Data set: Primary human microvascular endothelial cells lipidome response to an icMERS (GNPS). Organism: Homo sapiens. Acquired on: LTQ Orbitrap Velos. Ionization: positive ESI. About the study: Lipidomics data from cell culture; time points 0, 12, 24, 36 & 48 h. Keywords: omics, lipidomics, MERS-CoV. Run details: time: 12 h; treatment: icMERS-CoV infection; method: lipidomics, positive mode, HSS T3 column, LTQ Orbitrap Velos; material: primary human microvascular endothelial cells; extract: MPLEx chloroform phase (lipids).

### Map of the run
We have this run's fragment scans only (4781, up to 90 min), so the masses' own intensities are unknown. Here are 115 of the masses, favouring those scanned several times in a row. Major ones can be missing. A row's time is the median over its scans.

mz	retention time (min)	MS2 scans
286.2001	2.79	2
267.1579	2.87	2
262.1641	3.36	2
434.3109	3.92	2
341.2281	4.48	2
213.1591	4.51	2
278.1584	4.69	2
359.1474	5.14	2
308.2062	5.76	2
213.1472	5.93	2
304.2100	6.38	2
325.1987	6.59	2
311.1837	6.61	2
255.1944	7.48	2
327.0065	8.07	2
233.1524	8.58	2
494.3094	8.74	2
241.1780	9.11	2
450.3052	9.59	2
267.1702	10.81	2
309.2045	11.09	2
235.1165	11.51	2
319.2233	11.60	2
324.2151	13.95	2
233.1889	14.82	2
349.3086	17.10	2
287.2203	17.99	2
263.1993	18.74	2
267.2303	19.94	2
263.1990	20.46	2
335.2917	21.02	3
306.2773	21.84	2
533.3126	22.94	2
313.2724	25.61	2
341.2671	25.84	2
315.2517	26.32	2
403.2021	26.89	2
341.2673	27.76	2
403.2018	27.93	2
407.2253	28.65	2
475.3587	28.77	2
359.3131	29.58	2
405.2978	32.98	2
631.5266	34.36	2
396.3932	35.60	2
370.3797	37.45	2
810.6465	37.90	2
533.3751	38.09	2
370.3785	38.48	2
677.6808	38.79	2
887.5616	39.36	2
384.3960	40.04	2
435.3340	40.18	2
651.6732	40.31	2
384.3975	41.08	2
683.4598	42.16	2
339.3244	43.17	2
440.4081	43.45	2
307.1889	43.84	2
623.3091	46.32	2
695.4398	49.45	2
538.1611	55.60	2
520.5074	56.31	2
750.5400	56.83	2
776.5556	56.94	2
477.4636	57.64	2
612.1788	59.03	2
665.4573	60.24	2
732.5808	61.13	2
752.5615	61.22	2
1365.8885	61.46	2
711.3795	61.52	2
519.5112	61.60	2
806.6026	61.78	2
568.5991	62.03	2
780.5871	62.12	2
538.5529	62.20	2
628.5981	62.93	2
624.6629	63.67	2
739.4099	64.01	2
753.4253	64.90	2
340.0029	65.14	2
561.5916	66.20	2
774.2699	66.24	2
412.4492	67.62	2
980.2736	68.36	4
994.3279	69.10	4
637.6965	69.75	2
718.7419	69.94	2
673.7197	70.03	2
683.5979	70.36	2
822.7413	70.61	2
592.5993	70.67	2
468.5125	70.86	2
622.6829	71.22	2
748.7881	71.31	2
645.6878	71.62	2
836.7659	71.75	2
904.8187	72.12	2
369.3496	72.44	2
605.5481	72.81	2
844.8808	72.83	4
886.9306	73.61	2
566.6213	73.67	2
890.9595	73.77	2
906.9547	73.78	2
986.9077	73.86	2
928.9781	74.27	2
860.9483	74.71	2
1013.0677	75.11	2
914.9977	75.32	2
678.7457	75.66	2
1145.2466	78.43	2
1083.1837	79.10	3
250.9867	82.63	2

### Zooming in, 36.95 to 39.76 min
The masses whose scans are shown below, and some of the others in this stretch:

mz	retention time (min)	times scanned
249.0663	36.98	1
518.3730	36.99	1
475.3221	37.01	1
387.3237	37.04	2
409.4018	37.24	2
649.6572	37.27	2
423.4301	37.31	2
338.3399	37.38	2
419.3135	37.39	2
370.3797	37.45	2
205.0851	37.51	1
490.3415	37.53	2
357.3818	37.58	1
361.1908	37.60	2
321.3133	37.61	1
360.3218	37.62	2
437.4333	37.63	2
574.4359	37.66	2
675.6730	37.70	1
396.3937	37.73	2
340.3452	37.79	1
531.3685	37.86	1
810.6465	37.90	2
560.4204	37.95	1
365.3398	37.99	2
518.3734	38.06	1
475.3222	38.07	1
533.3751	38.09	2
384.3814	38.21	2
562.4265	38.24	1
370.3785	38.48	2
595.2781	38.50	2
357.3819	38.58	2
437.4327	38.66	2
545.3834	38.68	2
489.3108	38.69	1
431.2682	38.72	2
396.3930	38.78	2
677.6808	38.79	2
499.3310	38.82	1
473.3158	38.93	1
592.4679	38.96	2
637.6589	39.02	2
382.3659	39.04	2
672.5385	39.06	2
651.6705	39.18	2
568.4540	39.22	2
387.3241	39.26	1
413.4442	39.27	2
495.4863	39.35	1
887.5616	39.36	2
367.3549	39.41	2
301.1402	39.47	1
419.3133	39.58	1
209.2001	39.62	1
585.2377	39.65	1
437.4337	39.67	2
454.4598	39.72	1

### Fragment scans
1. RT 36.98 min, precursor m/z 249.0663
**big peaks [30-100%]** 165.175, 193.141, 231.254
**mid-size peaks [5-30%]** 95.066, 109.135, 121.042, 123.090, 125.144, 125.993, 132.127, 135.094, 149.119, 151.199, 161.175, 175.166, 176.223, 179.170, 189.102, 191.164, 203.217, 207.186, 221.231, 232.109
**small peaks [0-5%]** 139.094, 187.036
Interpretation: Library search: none. Formula: undetermined. Low-mass fragments fit 123.090 C7H11N2+.

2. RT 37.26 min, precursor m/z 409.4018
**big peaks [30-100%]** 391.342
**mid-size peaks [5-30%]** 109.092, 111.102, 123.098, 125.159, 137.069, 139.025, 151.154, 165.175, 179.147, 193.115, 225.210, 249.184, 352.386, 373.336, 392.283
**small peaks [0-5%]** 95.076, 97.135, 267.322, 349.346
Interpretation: Composition C27H53O2+; not identified further. This scan alone may not settle the call. Some main peaks are unassigned, so the spectrum may be mixed.

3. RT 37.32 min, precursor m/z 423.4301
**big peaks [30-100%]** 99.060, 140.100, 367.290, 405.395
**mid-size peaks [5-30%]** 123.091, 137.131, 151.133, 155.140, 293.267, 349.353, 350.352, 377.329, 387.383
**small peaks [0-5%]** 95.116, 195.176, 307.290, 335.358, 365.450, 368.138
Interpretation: Tentative composition C27H55N2O+. This scan alone may not settle the call.

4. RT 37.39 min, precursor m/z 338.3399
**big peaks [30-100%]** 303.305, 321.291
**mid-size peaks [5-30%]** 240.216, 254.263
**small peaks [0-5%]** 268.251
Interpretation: Composition C22H44NO+; not identified further. This scan alone may not settle the call. Some main peaks are unassigned, so the spectrum may be mixed.

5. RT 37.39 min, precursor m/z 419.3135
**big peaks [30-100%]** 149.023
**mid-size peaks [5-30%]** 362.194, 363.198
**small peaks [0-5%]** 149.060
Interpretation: Tentatively Diisononyl phthalate, CC(C)CCCCCCOC(=O)c1ccccc1C(=O)OCCCCCCC(C)C or a related isomer (C26H42O4, [M+H]+). Estimated probability 0.59. Class: Benzene and substituted derivatives.
Peak assignments: 149.023: C8H5O3+; 149.060: C9H9O2+

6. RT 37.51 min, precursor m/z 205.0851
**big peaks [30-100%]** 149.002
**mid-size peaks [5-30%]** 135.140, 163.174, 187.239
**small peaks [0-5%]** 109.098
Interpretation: Composition C12H13O3+; not identified further. This scan alone may not settle the call. Some main peaks are unassigned, so the spectrum may be mixed.

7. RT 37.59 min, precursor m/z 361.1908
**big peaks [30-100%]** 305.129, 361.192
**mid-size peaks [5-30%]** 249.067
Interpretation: Ion C21H30O3P+, likely [M+H]+ of C21H29O3P; structure open. Estimated probability 0.70. Class: Benzene and substituted derivatives.
Candidates for C21H29O3P [M+H]+, with the chance of each: CC(C)(C)c1ccc(OP(C)(=O)Oc2ccc(C(C)(C)C)cc2)cc1 20%; CC(C)(C)c1ccccc1OP(C)(=O)Oc1ccccc1C(C)(C)C (in silico) 4%; other 76%
Peak assignments: 249.067: C13H14O3P+; 305.129: C17H22O3P+; 361.192: C21H30O3P+ (precursor)

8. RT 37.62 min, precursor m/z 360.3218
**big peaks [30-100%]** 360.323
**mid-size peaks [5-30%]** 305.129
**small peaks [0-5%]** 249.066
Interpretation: Tentative composition C22H43NNaO+. This ion alone may not settle the call.

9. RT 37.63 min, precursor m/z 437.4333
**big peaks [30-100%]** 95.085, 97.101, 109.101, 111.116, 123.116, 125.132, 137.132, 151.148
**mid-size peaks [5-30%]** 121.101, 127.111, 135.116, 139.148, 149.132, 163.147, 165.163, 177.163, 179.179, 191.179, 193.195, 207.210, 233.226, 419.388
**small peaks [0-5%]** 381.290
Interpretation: Ion C29H57O2+, likely [M+H]+ of C29H56O2; structure open. Estimated probability 0.86.
Peak assignments: 95.085: C7H11+; 97.101: C7H13+; 109.101: C8H13+; 111.116: C8H15+; 121.101: C9H13+; 123.116: C9H15+; 125.132: C9H17+; 127.111: C8H15O+; 135.116: C10H15+; 137.132: C10H17+; 139.148: C10H19+; 149.132: C11H17+; 151.148: C11H19+; 163.147: C12H19+; 165.163: C12H21+; 177.163: C13H21+; 179.179: C13H23+; 191.179: C14H23+; 193.195: C14H25+; 207.210: C15H27+; 233.226: C17H29+

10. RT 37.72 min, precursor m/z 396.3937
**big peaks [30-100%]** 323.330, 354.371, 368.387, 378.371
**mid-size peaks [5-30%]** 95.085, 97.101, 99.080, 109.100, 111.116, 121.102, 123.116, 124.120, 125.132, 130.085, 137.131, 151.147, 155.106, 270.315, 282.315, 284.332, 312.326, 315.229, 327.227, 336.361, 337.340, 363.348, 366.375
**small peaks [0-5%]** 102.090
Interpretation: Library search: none. Ranked ion formulas (unconfirmed): C24H50N3O+ 0.11. Low-mass fragments fit 155.106 C9H15O2+, 151.147 C11H19+, 137.131 C10H17+, 125.132 C9H17+, 123.116 C9H15+, 111.116 C8H15+, 109.100 C8H13+, 97.101 C7H13+, 95.085 C7H11+.

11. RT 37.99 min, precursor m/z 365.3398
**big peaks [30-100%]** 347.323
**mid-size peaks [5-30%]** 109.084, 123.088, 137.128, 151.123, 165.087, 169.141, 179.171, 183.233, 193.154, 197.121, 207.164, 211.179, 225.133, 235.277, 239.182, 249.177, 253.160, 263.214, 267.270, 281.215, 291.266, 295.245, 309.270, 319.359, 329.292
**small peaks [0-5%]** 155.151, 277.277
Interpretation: Composition C24H45O2+; not identified further. This scan alone may not settle the call. Some main peaks are unassigned, so the spectrum may be mixed.

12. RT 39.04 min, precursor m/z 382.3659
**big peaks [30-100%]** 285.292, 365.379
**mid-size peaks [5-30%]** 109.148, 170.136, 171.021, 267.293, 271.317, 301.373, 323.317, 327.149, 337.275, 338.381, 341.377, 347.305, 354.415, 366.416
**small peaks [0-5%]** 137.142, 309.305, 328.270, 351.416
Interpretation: Tentative composition C24H48NO2+. Some main peaks are unassigned, so the spectrum may be mixed.

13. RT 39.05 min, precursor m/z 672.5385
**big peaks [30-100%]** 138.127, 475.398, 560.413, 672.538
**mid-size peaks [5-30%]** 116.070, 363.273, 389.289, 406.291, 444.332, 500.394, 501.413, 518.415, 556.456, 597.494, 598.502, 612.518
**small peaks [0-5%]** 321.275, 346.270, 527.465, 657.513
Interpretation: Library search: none. Ranked ion formulas (unconfirmed): C38H74NO8+ 0.83. If right, neutral C38H73NO8, [M+H]+. Under C38H74NO8+: assigned product ions: 612.518 C36H70NO6+, 598.502 C35H68NO6+, 560.413 C30H58NO8+, 556.456 C32H62NO6+, 527.465 C32H63O5+, 501.413 C29H57O6+, 500.394 C28H54NO6+, 475.398 C27H55O6+, 444.332 C24H46NO6+, 389.289 C21H41O6+, 363.273 C19H39O6+, 138.127 C9H16N+, 116.070 C5H10NO2+. Precursor loses C2H4O2 to 612.518.

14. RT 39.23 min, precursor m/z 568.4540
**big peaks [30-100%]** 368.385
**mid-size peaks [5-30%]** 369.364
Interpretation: Tentative composition C33H62NO6+. This scan alone may not settle the call.

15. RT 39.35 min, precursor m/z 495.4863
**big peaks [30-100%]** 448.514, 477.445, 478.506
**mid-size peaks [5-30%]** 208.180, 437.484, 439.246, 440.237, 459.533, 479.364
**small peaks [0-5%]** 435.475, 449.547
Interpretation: Composition C31H63N2O2+; not identified further. This scan alone may not settle the call. Some main peaks are unassigned, so the spectrum may be mixed.

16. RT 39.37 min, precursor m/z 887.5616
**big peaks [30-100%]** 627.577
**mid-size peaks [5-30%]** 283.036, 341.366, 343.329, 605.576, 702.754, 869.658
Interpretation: Composition C45H85NaO13P+; not identified further. This scan alone may not settle the call.

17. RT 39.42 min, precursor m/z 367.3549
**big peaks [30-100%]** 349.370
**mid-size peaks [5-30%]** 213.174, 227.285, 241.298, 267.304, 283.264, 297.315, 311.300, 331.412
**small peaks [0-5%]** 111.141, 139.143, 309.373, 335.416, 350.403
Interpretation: Composition C24H47O2+; not identified further. This scan alone may not settle the call. Some main peaks are unassigned, so the spectrum may be mixed.

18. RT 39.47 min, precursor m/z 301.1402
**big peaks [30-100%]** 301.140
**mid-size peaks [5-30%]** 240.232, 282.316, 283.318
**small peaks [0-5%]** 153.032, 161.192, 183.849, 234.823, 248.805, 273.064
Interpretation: Tentative composition C16H22NaO4+. This scan alone may not settle the call.

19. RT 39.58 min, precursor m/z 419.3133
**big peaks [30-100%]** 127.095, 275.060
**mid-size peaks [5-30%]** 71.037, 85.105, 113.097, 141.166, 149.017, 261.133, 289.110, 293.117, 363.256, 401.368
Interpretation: Composition C26H43O4+; not identified further. This scan alone may not settle the call. Some main peaks are unassigned, so the spectrum may be mixed.

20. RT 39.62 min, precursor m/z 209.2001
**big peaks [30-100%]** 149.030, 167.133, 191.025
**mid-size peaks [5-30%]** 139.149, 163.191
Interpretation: Composition C13H25N2+; not identified further. This scan alone may not settle the call. Some main peaks are unassigned, so the spectrum may be mixed.

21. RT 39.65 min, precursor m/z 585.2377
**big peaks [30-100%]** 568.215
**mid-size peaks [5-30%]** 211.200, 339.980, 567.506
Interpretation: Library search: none. Ranked ion formulas (unconfirmed): C34H37N2O5S+ 0.24; C28H36F3N2O8+ 0.15; C31H35F2N2O7+ 0.11.

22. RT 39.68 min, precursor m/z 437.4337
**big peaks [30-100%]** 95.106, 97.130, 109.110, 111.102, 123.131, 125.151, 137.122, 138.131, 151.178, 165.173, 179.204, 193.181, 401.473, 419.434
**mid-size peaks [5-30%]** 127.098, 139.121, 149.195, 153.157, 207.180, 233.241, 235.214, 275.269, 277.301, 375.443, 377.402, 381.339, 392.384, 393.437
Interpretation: Tentative composition C29H57O2+. This scan alone may not settle the call. Some main peaks are unassigned, so the spectrum may be mixed.

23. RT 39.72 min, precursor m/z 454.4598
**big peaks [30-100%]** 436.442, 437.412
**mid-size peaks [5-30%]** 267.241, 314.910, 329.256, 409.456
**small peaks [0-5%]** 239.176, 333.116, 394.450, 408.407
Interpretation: Tentative composition C29H60NO2+. Some main peaks are unassigned, so the spectrum may be mixed.

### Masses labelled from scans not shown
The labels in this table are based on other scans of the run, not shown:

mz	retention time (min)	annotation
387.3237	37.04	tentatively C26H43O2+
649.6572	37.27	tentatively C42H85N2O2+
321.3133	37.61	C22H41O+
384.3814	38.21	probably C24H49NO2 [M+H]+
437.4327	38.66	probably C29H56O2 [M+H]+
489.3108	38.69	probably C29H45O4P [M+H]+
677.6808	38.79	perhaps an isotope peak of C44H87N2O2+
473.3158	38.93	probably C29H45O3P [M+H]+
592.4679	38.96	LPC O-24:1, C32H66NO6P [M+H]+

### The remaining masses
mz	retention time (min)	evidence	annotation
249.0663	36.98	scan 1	unknown
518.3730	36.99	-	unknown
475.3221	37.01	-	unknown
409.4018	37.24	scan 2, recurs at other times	probably C27H53O2+ (the spectrum may be mixed) (perhaps background, or a peak's tail)
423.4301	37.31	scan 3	tentatively C27H55N2O+
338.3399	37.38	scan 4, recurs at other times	probably C22H44NO+ (the spectrum may be mixed) (perhaps background, or a peak's tail)
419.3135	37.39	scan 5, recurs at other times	tentatively Diisononyl phthalate or an isomer, C26H42O4 [M+H]+, usually a lab contaminant (perhaps background, or a peak's tail)
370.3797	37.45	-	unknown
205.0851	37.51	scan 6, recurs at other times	probably C12H13O3+ (the spectrum may be mixed) (perhaps background, or a peak's tail)
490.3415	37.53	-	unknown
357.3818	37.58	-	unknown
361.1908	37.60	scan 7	probably C21H29O3P [M+H]+
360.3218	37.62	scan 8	tentatively C22H43NNaO+
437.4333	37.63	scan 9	probably C29H56O2 [M+H]+
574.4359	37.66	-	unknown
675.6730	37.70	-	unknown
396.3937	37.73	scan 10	unknown
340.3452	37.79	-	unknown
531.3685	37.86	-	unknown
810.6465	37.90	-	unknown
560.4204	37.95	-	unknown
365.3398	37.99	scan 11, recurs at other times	probably C24H45O2+ (the spectrum may be mixed) (perhaps background, or a peak's tail)
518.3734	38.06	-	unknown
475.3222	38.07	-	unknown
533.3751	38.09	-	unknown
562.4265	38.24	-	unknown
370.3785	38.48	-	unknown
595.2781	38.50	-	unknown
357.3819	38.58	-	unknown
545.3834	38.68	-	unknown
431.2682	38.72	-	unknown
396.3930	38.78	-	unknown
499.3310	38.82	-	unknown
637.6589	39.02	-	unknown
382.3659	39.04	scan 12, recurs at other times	tentatively C24H48NO2+ (the spectrum may be mixed) (perhaps background, or a peak's tail)
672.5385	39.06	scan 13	unknown
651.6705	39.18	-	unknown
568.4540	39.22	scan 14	tentatively C33H62NO6+
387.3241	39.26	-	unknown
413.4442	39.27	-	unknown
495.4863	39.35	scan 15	probably C31H63N2O2+ (the spectrum may be mixed)
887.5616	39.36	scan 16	probably C45H85NaO13P+
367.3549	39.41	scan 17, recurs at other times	probably C24H47O2+ (the spectrum may be mixed) (perhaps background, or a peak's tail)
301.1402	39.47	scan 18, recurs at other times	tentatively C16H22NaO4+ (perhaps background, or a peak's tail)
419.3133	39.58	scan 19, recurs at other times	probably C26H43O4+ (the spectrum may be mixed) (perhaps background, or a peak's tail)
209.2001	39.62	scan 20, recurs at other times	probably C13H25N2+ (the spectrum may be mixed) (perhaps background, or a peak's tail)
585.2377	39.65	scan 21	unknown
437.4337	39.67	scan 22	tentatively C29H57O2+ (the spectrum may be mixed)
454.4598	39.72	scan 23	tentatively C29H60NO2+ (the spectrum may be mixed)